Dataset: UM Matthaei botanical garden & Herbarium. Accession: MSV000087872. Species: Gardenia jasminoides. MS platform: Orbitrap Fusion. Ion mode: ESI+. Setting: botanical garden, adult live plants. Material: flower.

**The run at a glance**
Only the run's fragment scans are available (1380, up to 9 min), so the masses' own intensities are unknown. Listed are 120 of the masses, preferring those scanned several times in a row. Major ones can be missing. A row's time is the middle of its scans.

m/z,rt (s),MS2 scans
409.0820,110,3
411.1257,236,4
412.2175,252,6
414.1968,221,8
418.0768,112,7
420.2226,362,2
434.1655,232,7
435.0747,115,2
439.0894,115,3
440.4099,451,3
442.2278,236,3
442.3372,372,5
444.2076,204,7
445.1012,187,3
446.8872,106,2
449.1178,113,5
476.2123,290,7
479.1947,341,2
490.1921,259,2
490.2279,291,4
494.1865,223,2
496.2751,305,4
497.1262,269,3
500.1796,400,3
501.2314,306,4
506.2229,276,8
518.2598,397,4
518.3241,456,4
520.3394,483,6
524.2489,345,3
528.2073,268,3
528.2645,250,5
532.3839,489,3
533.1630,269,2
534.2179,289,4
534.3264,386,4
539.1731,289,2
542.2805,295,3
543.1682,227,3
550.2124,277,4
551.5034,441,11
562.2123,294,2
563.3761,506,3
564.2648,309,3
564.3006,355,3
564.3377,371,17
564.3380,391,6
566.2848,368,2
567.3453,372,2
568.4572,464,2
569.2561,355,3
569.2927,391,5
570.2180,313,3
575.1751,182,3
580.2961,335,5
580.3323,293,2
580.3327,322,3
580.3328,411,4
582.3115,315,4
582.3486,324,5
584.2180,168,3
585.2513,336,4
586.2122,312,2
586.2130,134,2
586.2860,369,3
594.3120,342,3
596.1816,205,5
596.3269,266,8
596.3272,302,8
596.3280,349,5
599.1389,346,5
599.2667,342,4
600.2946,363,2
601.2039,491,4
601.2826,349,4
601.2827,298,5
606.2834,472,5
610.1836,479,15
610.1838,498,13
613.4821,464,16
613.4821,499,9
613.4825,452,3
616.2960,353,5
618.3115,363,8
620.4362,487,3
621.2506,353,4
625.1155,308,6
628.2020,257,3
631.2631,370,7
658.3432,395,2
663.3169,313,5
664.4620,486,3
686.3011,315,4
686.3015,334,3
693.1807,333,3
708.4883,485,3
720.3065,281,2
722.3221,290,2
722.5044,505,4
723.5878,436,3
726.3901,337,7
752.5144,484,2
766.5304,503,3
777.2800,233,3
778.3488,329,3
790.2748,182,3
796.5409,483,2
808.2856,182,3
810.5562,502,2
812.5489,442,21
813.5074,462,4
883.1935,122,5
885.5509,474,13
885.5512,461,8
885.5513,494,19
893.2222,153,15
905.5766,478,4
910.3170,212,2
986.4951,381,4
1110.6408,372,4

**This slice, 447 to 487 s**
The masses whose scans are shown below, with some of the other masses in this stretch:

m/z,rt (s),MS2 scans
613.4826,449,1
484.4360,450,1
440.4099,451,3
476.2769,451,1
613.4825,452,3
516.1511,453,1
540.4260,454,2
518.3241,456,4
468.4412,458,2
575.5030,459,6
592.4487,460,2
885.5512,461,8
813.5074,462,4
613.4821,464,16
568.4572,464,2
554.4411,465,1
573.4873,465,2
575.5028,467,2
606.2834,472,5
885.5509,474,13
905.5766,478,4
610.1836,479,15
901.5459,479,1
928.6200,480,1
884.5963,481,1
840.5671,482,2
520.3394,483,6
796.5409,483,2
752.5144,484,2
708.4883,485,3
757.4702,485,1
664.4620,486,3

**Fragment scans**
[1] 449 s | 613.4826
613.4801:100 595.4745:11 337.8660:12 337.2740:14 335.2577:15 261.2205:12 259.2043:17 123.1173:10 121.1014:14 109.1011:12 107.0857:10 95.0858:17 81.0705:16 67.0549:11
Ion C39H65O5+, likely [M+H]+ of C39H64O5; structure open. Likely class: Glycerolipids.
Fragment ions: 67.0549 C5H7+ | 81.0705 C6H9+ | 95.0858 C7H11+ | 107.0857 C8H11+ | 109.1011 C8H13+ | 121.1014 C9H13+ | 123.1173 C9H15+ | 261.2205 C18H29O+ | 335.2577 C21H35O3+ | 337.2740 C21H37O3+ | 613.4801 C39H65O5+ (precursor)

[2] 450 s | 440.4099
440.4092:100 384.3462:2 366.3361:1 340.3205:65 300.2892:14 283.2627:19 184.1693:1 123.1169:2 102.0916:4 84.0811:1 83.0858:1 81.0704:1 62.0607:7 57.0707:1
Ion C27H54NO3+, likely [M+H]+ of C27H53NO3; structure open. Likely class: Fatty Acyls.
Ranked candidates for C27H53NO3 [M+H]+: CCCCCCCCCCCCCCCC(=O)OCCN1C(C)(C)CC(O)CC1(C)C (in silico), p=20% | something else, p=80%
Fragment ions: 62.0607 C2H8NO+ | 102.0916 C5H12NO+ | 283.2627 C18H35O2+ (C9H19NO lost) | 300.2892 C18H38NO2+ (C9H16O lost) | 340.3205 C21H42NO2+ (C6H12O lost) | 440.4092 C27H54NO3+ (precursor)

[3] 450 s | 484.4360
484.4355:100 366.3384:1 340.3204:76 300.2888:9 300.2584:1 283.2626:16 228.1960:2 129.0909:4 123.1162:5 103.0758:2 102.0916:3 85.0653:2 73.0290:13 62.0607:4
The ion is C29H58NO4+. Likely class: Fatty Acyls.
Fragment ions: 62.0607 C2H8NO+ | 73.0290 C3H5O2+ | 123.1162 C9H15+ | 129.0909 C7H13O2+ | 283.2626 C18H35O2+ | 300.2888 C18H38NO2+ (C11H20O2 lost) | 340.3204 C21H42NO2+ (C8H16O2 lost) | 484.4355 C29H58NO4+ (precursor)

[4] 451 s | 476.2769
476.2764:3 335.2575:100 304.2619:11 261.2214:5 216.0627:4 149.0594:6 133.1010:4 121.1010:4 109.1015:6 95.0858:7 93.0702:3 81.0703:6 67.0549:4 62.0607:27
Lipid: LPE 18:3 (C23H42NO7P, [M+H]+).
Fragment ions: 62.0607 C2H8NO+ | 81.0703 C6H9+ | 95.0858 C7H11+ | 109.1015 C8H13+ | 133.1010 C10H13+ | 149.0594 C9H9O2+ | 216.0627 C5H15NO6P+ | 261.2214 C18H29O+ | 335.2575 C21H35O3+ (C2H8NO4P lost) | 476.2764 C23H43NO7P+ (precursor)

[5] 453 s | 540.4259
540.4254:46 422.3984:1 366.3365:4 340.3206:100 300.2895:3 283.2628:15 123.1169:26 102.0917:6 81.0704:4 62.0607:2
The ion is C31H58NO6+. Likely class: Fatty Acyls.
Fragment ions: 81.0704 C6H9+ | 102.0917 C5H12NO+ | 123.1169 C9H15+ | 283.2628 C18H35O2+ | 340.3206 C21H42NO2+ | 540.4254 C31H58NO6+ (precursor)

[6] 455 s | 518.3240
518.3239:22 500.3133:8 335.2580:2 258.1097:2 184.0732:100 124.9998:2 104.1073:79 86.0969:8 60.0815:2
Lipid: LPC 18:3 (C26H48NO7P, [M+H]+).
Fragment ions: 86.0969 C5H12N+ | 104.1073 C5H14NO+ | 184.0732 C5H15NO4P+ | 500.3133 C26H47NO6P+ (H2O lost) | 518.3239 C26H49NO7P+ (precursor)

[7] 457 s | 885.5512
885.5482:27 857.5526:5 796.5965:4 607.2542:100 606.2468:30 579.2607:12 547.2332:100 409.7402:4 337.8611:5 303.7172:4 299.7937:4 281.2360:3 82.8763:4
Tentatively Pheophytin-b, C=Cc1c(C)c2cc3nc(c4c5[nH]c(cc6nc(cc1[nH]2)C(C=O)=C6CC)c(C)c5C(=O)C4C(=O)OC)C(CCC(=O)OCC=C(C)CCCC(C)CCCC(C)CCCC(C)C)C3C or a related isomer (C55H72N4O6, [M+H]+). Likely class: Tetrapyrroles and derivatives.
Fragment ions: 547.2332 C33H31N4O4+ | 579.2607 C34H35N4O5+ | 606.2468 C35H34N4O6+• | 607.2542 C35H35N4O6+ | 885.5482 C55H73N4O6+ (precursor)

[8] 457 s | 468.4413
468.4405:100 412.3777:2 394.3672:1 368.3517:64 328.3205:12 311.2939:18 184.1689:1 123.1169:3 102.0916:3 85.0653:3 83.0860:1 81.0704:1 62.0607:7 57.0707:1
Likely CCCCCCCCCCCCCCCCCC(=O)OCCN1C(C)(C)CC(O)CC1(C)C or a close isomer (C29H57NO3, [M+H]+). Likely class: Fatty Acyls.
Fragment ions: 62.0607 C2H8NO+ | 85.0653 C5H9O+ | 102.0916 C5H12NO+ | 123.1169 C9H15+ | 311.2939 C20H39O2+ (C9H19NO lost) | 328.3205 C20H42NO2+ (C9H16O lost) | 368.3517 C23H46NO2+ (C6H12O lost) | 468.4405 C29H58NO3+ (precursor)

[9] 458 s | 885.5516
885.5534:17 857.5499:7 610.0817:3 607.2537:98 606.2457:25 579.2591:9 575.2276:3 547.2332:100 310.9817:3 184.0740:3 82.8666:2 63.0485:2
Tentatively Pheophytin-b, C=Cc1c(C)c2cc3nc(c4c5[nH]c(cc6nc(cc1[nH]2)C(C=O)=C6CC)c(C)c5C(=O)C4C(=O)OC)C(CCC(=O)OCC=C(C)CCCC(C)CCCC(C)CCCC(C)C)C3C or a related isomer (C55H72N4O6, [M+H]+). Likely class: Tetrapyrroles and derivatives.
Fragment ions: 547.2332 C33H31N4O4+ | 579.2591 C34H35N4O5+ | 606.2457 C35H34N4O6+• | 607.2537 C35H35N4O6+ | 885.5534 C55H73N4O6+ (precursor)

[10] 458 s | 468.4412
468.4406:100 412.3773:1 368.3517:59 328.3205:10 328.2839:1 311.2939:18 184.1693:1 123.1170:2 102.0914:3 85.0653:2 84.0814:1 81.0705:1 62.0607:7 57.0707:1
Likely CCCCCCCCCCCCCCCCCC(=O)OCCN1C(C)(C)CC(O)CC1(C)C or a close isomer (C29H57NO3, [M+H]+). Likely class: Fatty Acyls.
Fragment ions: 62.0607 C2H8NO+ | 85.0653 C5H9O+ | 102.0914 C5H12NO+ | 311.2939 C20H39O2+ (C9H19NO lost) | 328.3205 C20H42NO2+ (C9H16O lost) | 368.3517 C23H46NO2+ (C6H12O lost) | 468.4406 C29H58NO3+ (precursor)

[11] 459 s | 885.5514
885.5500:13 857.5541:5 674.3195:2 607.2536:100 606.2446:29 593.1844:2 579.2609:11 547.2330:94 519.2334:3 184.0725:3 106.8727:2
Tentatively Pheophytin-b, C=Cc1c(C)c2cc3nc(c4c5[nH]c(cc6nc(cc1[nH]2)C(C=O)=C6CC)c(C)c5C(=O)C4C(=O)OC)C(CCC(=O)OCC=C(C)CCCC(C)CCCC(C)CCCC(C)C)C3C or a related isomer (C55H72N4O6, [M+H]+). Likely class: Tetrapyrroles and derivatives.
Fragment ions: 547.2330 C33H31N4O4+ | 579.2609 C34H35N4O5+ | 607.2536 C35H35N4O6+ | 885.5500 C55H73N4O6+ (precursor)

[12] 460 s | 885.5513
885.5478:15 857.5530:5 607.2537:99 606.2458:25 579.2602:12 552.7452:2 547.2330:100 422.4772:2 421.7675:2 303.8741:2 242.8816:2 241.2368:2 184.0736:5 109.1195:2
Tentatively Pheophytin-b, C=Cc1c(C)c2cc3nc(c4c5[nH]c(cc6nc(cc1[nH]2)C(C=O)=C6CC)c(C)c5C(=O)C4C(=O)OC)C(CCC(=O)OCC=C(C)CCCC(C)CCCC(C)CCCC(C)C)C3C or a related isomer (C55H72N4O6, [M+H]+). Likely class: Tetrapyrroles and derivatives.
Fragment ions: 547.2330 C33H31N4O4+ | 579.2602 C34H35N4O5+ | 606.2458 C35H34N4O6+• | 607.2537 C35H35N4O6+ | 885.5478 C55H73N4O6+ (precursor)

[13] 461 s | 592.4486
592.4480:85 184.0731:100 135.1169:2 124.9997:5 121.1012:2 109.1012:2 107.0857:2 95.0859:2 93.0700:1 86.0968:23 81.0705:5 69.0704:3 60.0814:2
Low-mass fragments fit 86.0968 C5H12N+. Ranked ion formulas (unconfirmed): C35H63NO4P+ 0.27. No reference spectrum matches.

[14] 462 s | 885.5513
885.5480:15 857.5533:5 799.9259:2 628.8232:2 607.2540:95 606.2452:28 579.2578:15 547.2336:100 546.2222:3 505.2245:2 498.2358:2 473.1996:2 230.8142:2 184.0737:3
Tentatively Pheophytin-b, C=Cc1c(C)c2cc3nc(c4c5[nH]c(cc6nc(cc1[nH]2)C(C=O)=C6CC)c(C)c5C(=O)C4C(=O)OC)C(CCC(=O)OCC=C(C)CCCC(C)CCCC(C)CCCC(C)C)C3C or a related isomer (C55H72N4O6, [M+H]+). Likely class: Tetrapyrroles and derivatives.
Fragment ions: 547.2336 C33H31N4O4+ | 607.2540 C35H35N4O6+ | 885.5480 C55H73N4O6+ (precursor)

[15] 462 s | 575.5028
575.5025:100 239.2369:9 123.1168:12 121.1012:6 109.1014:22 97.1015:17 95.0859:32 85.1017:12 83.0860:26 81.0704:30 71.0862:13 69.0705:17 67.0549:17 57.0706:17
Ion C37H67O4+, likely [M+H-H2O]+ of C37H68O5; structure open.
Fragment ions: 57.0706 C4H9+ | 67.0549 C5H7+ | 69.0705 C5H9+ | 71.0862 C5H11+ | 81.0704 C6H9+ | 83.0860 C6H11+ | 85.1017 C6H13+ | 95.0859 C7H11+ | 97.1015 C7H13+ | 109.1014 C8H13+ | 121.1012 C9H13+ | 123.1168 C9H15+ | 239.2369 C16H31O+ | 575.5025 C37H67O4+ (precursor)

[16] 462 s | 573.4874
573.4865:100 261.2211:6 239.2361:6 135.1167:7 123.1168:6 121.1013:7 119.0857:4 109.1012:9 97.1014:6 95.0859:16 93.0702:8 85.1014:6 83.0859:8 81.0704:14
The ion is C37H65O4+. Likely class: Glycerolipids. This scan alone may not settle the call.
Fragment ions: 81.0704 C6H9+ | 83.0859 C6H11+ | 85.1014 C6H13+ | 93.0702 C7H9+ | 95.0859 C7H11+ | 97.1014 C7H13+ | 109.1012 C8H13+ | 119.0857 C9H11+ | 121.1013 C9H13+ | 123.1168 C9H15+ | 135.1167 C10H15+ | 239.2361 C16H31O+ | 261.2211 C18H29O+ | 573.4865 C37H65O4+ (precursor)

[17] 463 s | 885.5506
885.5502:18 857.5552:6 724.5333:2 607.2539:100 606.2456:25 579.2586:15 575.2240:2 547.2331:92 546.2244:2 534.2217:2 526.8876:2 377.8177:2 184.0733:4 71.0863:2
Tentatively Pheophytin-b, C=Cc1c(C)c2cc3nc(c4c5[nH]c(cc6nc(cc1[nH]2)C(C=O)=C6CC)c(C)c5C(=O)C4C(=O)OC)C(CCC(=O)OCC=C(C)CCCC(C)CCCC(C)CCCC(C)C)C3C or a related isomer (C55H72N4O6, [M+H]+). Likely class: Tetrapyrroles and derivatives.
Fragment ions: 547.2331 C33H31N4O4+ | 579.2586 C34H35N4O5+ | 606.2456 C35H34N4O6+• | 607.2539 C35H35N4O6+ | 857.5552 C54H73N4O5+ (CO lost) | 885.5502 C55H73N4O6+ (precursor)

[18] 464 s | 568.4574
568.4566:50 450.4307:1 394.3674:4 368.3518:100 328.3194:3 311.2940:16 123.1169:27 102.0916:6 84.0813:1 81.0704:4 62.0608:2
The ion is C33H62NO6+. Likely class: Fatty Acyls.
Fragment ions: 81.0704 C6H9+ | 102.0916 C5H12NO+ | 123.1169 C9H15+ | 311.2940 C20H39O2+ | 368.3518 C23H46NO2+ | 394.3674 C25H48NO2+ (C8H14O4 lost) | 568.4566 C33H62NO6+ (precursor)

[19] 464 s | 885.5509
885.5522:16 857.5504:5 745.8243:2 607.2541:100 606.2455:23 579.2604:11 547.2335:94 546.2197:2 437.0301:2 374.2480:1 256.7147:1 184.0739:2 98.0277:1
Tentatively Pheophytin-b, C=Cc1c(C)c2cc3nc(c4c5[nH]c(cc6nc(cc1[nH]2)C(C=O)=C6CC)c(C)c5C(=O)C4C(=O)OC)C(CCC(=O)OCC=C(C)CCCC(C)CCCC(C)CCCC(C)C)C3C or a related isomer (C55H72N4O6, [M+H]+). Likely class: Tetrapyrroles and derivatives.
Fragment ions: 547.2335 C33H31N4O4+ | 579.2604 C34H35N4O5+ | 606.2455 C35H34N4O6+• | 607.2541 C35H35N4O6+ | 885.5522 C55H73N4O6+ (precursor)

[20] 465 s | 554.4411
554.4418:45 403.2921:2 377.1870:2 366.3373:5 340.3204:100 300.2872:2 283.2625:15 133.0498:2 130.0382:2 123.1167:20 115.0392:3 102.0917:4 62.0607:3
The ion is C32H60NO6+. Likely class: Fatty Acyls.
Fragment ions: 123.1167 C9H15+ | 283.2625 C18H35O2+ | 340.3204 C21H42NO2+ | 366.3373 C23H44NO2+ (C9H16O4 lost) | 554.4418 C32H60NO6+ (precursor)

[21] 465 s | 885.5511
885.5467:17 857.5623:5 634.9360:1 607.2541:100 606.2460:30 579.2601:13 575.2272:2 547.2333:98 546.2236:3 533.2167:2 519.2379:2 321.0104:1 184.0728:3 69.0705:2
Tentatively Pheophytin-b, C=Cc1c(C)c2cc3nc(c4c5[nH]c(cc6nc(cc1[nH]2)C(C=O)=C6CC)c(C)c5C(=O)C4C(=O)OC)C(CCC(=O)OCC=C(C)CCCC(C)CCCC(C)CCCC(C)C)C3C or a related isomer (C55H72N4O6, [M+H]+). Likely class: Tetrapyrroles and derivatives.
Fragment ions: 547.2333 C33H31N4O4+ | 579.2601 C34H35N4O5+ | 606.2460 C35H34N4O6+• | 607.2541 C35H35N4O6+ | 885.5467 C55H73N4O6+ (precursor)

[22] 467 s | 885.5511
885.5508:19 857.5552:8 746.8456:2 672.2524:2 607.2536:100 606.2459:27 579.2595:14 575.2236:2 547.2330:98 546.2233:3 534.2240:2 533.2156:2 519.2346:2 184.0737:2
Tentatively Pheophytin-b, C=Cc1c(C)c2cc3nc(c4c5[nH]c(cc6nc(cc1[nH]2)C(C=O)=C6CC)c(C)c5C(=O)C4C(=O)OC)C(CCC(=O)OCC=C(C)CCCC(C)CCCC(C)CCCC(C)C)C3C or a related isomer (C55H72N4O6, [M+H]+). Likely class: Tetrapyrroles and derivatives.
Fragment ions: 547.2330 C33H31N4O4+ | 579.2595 C34H35N4O5+ | 606.2459 C35H34N4O6+• | 607.2536 C35H35N4O6+ | 857.5552 C54H73N4O5+ (CO lost) | 885.5508 C55H73N4O6+ (precursor)

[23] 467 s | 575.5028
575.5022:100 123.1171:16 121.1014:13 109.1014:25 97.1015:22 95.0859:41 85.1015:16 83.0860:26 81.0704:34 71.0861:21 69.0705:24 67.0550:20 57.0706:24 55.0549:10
Ion C37H67O4+, likely [M+H-H2O]+ of C37H68O5; structure open.
Fragment ions: 55.0549 C4H7+ | 57.0706 C4H9+ | 67.0550 C5H7+ | 69.0705 C5H9+ | 71.0861 C5H11+ | 81.0704 C6H9+ | 83.0860 C6H11+ | 85.1015 C6H13+ | 95.0859 C7H11+ | 97.1015 C7H13+ | 109.1014 C8H13+ | 121.1014 C9H13+ | 123.1171 C9H15+ | 575.5022 C37H67O4+ (precursor)

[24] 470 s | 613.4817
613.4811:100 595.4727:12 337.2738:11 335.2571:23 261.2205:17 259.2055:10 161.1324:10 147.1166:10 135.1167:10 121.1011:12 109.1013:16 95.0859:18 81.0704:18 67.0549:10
Ion C39H65O5+, likely [M+H]+ of C39H64O5; structure open. Likely class: Glycerolipids.
Fragment ions: 67.0549 C5H7+ | 81.0704 C6H9+ | 95.0859 C7H11+ | 109.1013 C8H13+ | 121.1011 C9H13+ | 135.1167 C10H15+ | 147.1166 C11H15+ | 161.1324 C12H17+ | 259.2055 C18H27O+ | 261.2205 C18H29O+ | 335.2571 C21H35O3+ | 337.2738 C21H37O3+ | 595.4727 C39H63O4+ (H2O lost) | 613.4811 C39H65O5+ (precursor)

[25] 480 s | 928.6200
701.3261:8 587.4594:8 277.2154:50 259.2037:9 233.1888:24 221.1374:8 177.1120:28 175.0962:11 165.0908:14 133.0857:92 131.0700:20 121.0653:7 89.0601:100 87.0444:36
Tentatively CC(C)(C)CC(C)(C)c1ccc(OCCOCCOCCOCCOCCOCCOCCOCCOCCOCCOCCOCCOCCOCCOCCOCCO)cc1 or a related isomer (C46H86O17, [M+NH4]+).
Ranked candidates for C46H86O17 [M+NH4]+: CC(C)(C)CC(C)(C)c1ccc(OCCOCCOCCOCCOCCOCCOCCOCCOCCOCCOCCOCCOCCOCCOCCOCCO)cc1, p=32% | CCCCCCCCc1ccc(OCCOCCOCCOCCOCCOCCOCCOCCOCCOCCOCCOCCOCCOCCOCCOCCO)cc1, p=14% | something else, p=54%
Fragment ions: 87.0444 C4H7O2+ | 89.0601 C4H9O2+ | 121.0653 C8H9O+ | 131.0700 C6H11O3+ | 133.0857 C6H13O3+ | 165.0908 C10H13O2+ | 175.0962 C8H15O4+ | 177.1120 C8H17O4+ | 277.2154 C18H29O2+

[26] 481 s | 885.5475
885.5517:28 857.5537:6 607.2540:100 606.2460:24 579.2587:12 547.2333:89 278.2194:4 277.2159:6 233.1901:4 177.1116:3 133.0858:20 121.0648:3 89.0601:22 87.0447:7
Tentatively Pheophytin-b, C=Cc1c(C)c2cc3nc(c4c5[nH]c(cc6nc(cc1[nH]2)C(C=O)=C6CC)c(C)c5C(=O)C4C(=O)OC)C(CCC(=O)OCC=C(C)CCCC(C)CCCC(C)CCCC(C)C)C3C or a related isomer (C55H72N4O6, [M+H]+). Likely class: Tetrapyrroles and derivatives.
Fragment ions: 87.0447 C4H7O2+ | 233.1901 C16H25O+ | 277.2159 C18H29O2+ | 547.2333 C33H31N4O4+ | 579.2587 C34H35N4O5+ | 606.2460 C35H34N4O6+• | 607.2540 C35H35N4O6+ | 885.5517 C55H73N4O6+ (precursor)

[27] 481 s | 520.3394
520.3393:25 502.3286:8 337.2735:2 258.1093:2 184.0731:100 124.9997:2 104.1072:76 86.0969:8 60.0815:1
Lipid: LPC 18:2 (C26H50NO7P, [M+H]+). Double-bond position and branching are not determined.
Fragment ions: 86.0969 C5H12N+ | 104.1072 C5H14NO+ | 184.0731 C5H15NO4P+ | 502.3286 C26H49NO6P+ (H2O lost) | 520.3393 C26H51NO7P+ (precursor)

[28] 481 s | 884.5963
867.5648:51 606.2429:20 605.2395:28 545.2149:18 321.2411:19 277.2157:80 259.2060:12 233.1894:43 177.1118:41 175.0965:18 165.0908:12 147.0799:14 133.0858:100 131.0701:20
Best ion formula, uncertain: C44H86NO16+.
Ranked candidates for C44H82O16 [M+NH4]+: CC(C)(C)CC(C)(C)c1ccc(OCCOCCOCCOCCOCCOCCOCCOCCOCCOCCOCCOCCOCCOCCOCCO)cc1, p=42% | CCCCCCCCc1ccc(OCCOCCOCCOCCOCCOCCOCCOCCOCCOCCOCCOCCOCCOCCOCCO)cc1, p=12% | something else, p=46%
Fragment ions: 131.0701 C6H11O3+ | 133.0858 C6H13O3+ | 147.0799 C10H11O+ | 165.0908 C10H13O2+ | 175.0965 C8H15O4+ | 177.1118 C8H17O4+ | 233.1894 C16H25O+ | 259.2060 C18H27O+ | 277.2157 C18H29O2+ | 867.5648 C44H83O16+ (NH3 lost)

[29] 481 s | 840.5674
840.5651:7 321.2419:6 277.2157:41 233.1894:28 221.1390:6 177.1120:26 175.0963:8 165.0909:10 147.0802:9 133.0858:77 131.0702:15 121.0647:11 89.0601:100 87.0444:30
Ion C42H82NO15+, likely [M+NH4]+ of C42H78O15; structure open.
Fragment ions: 87.0444 C4H7O2+ | 89.0601 C4H9O2+ | 121.0647 C8H9O+ | 131.0702 C6H11O3+ | 133.0858 C6H13O3+ | 147.0802 C10H11O+ | 165.0909 C10H13O2+ | 175.0963 C8H15O4+ | 177.1120 C8H17O4+ | 221.1390 C10H21O5+ | 233.1894 C16H25O+ | 277.2157 C18H29O2+ | 321.2419 C20H33O3+ | 840.5651 C42H82NO15+ (precursor)

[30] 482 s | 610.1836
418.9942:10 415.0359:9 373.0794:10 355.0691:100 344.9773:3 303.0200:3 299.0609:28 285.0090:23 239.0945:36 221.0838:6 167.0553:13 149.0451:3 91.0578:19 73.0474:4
Likely siloxane background ion.

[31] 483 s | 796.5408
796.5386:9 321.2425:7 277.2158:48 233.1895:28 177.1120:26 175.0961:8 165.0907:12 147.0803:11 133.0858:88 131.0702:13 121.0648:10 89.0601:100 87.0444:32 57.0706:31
Ion C40H78NO14+, likely [M+NH4]+ of C40H74O14; structure open. Likely class: Benzene and substituted derivatives.
Ranked candidates for C40H74O14 [M+NH4]+: Triton X-100.13, CC(C)(C)CC(C)(C)c1ccc(OCCOCCOCCOCCOCCOCCOCCOCCOCCOCCOCCOCCOCCO)cc1, p=48% | CCCCCCCCc1ccc(OCCOCCOCCOCCOCCOCCOCCOCCOCCOCCOCCOCCOCCO)cc1, p=15% | something else, p=37%
Fragment ions: 57.0706 C4H9+ | 87.0444 C4H7O2+ | 89.0601 C4H9O2+ | 121.0648 C8H9O+ | 131.0702 C6H11O3+ | 133.0858 C6H13O3+ | 147.0803 C10H11O+ | 165.0907 C10H13O2+ | 175.0961 C8H15O4+ | 177.1120 C8H17O4+ | 233.1895 C16H25O+ | 277.2158 C18H29O2+ | 321.2425 C20H33O3+ | 796.5386 C40H78NO14+ (precursor)

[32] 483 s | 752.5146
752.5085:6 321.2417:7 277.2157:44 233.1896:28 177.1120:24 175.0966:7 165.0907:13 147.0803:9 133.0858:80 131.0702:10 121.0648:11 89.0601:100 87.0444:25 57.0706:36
[M+NH4]+ of C38H70O13, probably CC(C)(C)CC(C)(C)c1ccc(OCCOCCOCCOCCOCCOCCOCCOCCOCCOCCOCCOCCO)cc1. Likely class: Benzene and substituted derivatives.
Ranked candidates for C38H70O13 [M+NH4]+: CC(C)(C)CC(C)(C)c1ccc(OCCOCCOCCOCCOCCOCCOCCOCCOCCOCCOCCOCCO)cc1, p=74% | CCCCCCCCc1ccc(OCCOCCOCCOCCOCCOCCOCCOCCOCCOCCOCCOCCO)cc1, p=4% | something else, p=22%
Fragment ions: 57.0706 C4H9+ | 87.0444 C4H7O2+ | 89.0601 C4H9O2+ | 121.0648 C8H9O+ | 131.0702 C6H11O3+ | 133.0858 C6H13O3+ | 147.0803 C10H11O+ | 165.0907 C10H13O2+ | 175.0966 C8H15O4+ | 177.1120 C8H17O4+ | 233.1896 C16H25O+ | 277.2157 C18H29O2+ | 321.2417 C20H33O3+ | 752.5085 C38H74NO13+ (precursor)

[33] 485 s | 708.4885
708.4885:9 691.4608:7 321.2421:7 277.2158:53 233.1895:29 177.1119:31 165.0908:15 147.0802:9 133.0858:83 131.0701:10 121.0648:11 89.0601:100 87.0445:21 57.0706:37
Tentatively Octoxynol-11, CC(C)(C)CC(C)(C)c1ccc(OCCOCCOCCOCCOCCOCCOCCOCCOCCOCCOCCO)cc1 (C36H66O12, [M+NH4]+).
Ranked candidates for C36H66O12 [M+NH4]+: Octoxynol-11, CC(C)(C)CC(C)(C)c1ccc(OCCOCCOCCOCCOCCOCCOCCOCCOCCOCCOCCO)cc1, p=58% | CCCCCCCCc1ccc(OCCOCCOCCOCCOCCOCCOCCOCCOCCOCCOCCO)cc1, p=8% | something else, p=34%
Fragment ions: 57.0706 C4H9+ | 87.0445 C4H7O2+ | 89.0601 C4H9O2+ | 121.0648 C8H9O+ | 131.0701 C6H11O3+ | 133.0858 C6H13O3+ | 147.0802 C10H11O+ | 165.0908 C10H13O2+ | 177.1119 C8H17O4+ | 233.1895 C16H25O+ | 277.2158 C18H29O2+ | 321.2421 C20H33O3+ | 691.4608 C36H67O12+ (NH3 lost) | 708.4885 C36H70NO12+ (precursor)

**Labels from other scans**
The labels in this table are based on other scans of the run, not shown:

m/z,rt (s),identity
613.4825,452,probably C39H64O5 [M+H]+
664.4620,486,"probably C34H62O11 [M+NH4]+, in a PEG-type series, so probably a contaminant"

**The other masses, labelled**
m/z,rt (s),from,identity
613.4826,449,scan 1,probably C39H64O5 [M+H]+
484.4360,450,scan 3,C29H58NO4+
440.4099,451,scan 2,probably C27H53NO3 [M+H]+
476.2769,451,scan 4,"LPE 18:3, C23H42NO7P [M+H]+"
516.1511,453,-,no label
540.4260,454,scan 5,C31H58NO6+
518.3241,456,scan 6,"LPC 18:3, C26H48NO7P [M+H]+"
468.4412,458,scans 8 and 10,"likely CCCCCCCCCCCCCCCCCC(=O)OCCN1C(C)(C)CC(O)CC1(C)C or an isomer, C29H57NO3 [M+H]+, usually a lab contaminant"
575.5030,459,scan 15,probably C37H68O5 [M+H-H2O]+
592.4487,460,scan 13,no label
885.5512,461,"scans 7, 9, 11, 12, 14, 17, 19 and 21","tentatively Pheophytin-b or an isomer, C55H72N4O6 [M+H]+"
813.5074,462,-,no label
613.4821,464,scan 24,probably C39H64O5 [M+H]+
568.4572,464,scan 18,C33H62NO6+
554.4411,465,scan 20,C32H60NO6+
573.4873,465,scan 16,probably C37H65O4+
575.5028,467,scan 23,probably C37H68O5 [M+H-H2O]+
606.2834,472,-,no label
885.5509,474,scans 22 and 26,"tentatively Pheophytin-b or an isomer, C55H72N4O6 [M+H]+"
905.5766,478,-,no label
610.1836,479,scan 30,probably a siloxane background ion
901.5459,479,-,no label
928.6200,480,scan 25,"tentatively CC(C)(C)CC(C)(C)c1ccc(OCCOCCOCCOCCOCCOCCOCCOCCOCCOCCOCCOCCOCCOCCOCCOCCO)cc1 or an isomer, C46H86O17 [M+NH4]+, usually a lab contaminant"
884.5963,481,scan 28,"tentatively C44H86NO16+, in a PEG-type series, so probably a contaminant"
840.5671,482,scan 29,"probably C42H78O15 [M+NH4]+, in a PEG-type series, so probably a contaminant"
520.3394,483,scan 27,"LPC 18:2, C26H50NO7P [M+H]+"
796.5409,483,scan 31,"probably C40H74O14 [M+NH4]+, in a PEG-type series, so probably a contaminant"
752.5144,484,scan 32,"likely CC(C)(C)CC(C)(C)c1ccc(OCCOCCOCCOCCOCCOCCOCCOCCOCCOCCOCCOCCO)cc1, C38H70O13 [M+NH4]+, usually a lab contaminant"
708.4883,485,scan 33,"tentatively Octoxynol-11, C36H66O12 [M+NH4]+, usually a lab contaminant"
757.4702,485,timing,"probably [M+Na]+ of the molecule that gives 752.5144 (C38H70O13), usually a lab contaminant"

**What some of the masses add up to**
- At 484 s, 2 masses probably come from one molecule, likely CC(C)(C)CC(C)(C)c1ccc(OCCOCCOCCOCCOCCOCCOCCOCCOCCOCCOCCOCCO)cc1 (C38H70O13), usually a lab contaminant: 752.5144 [M+NH4]+ and 757.4702 [M+Na]+.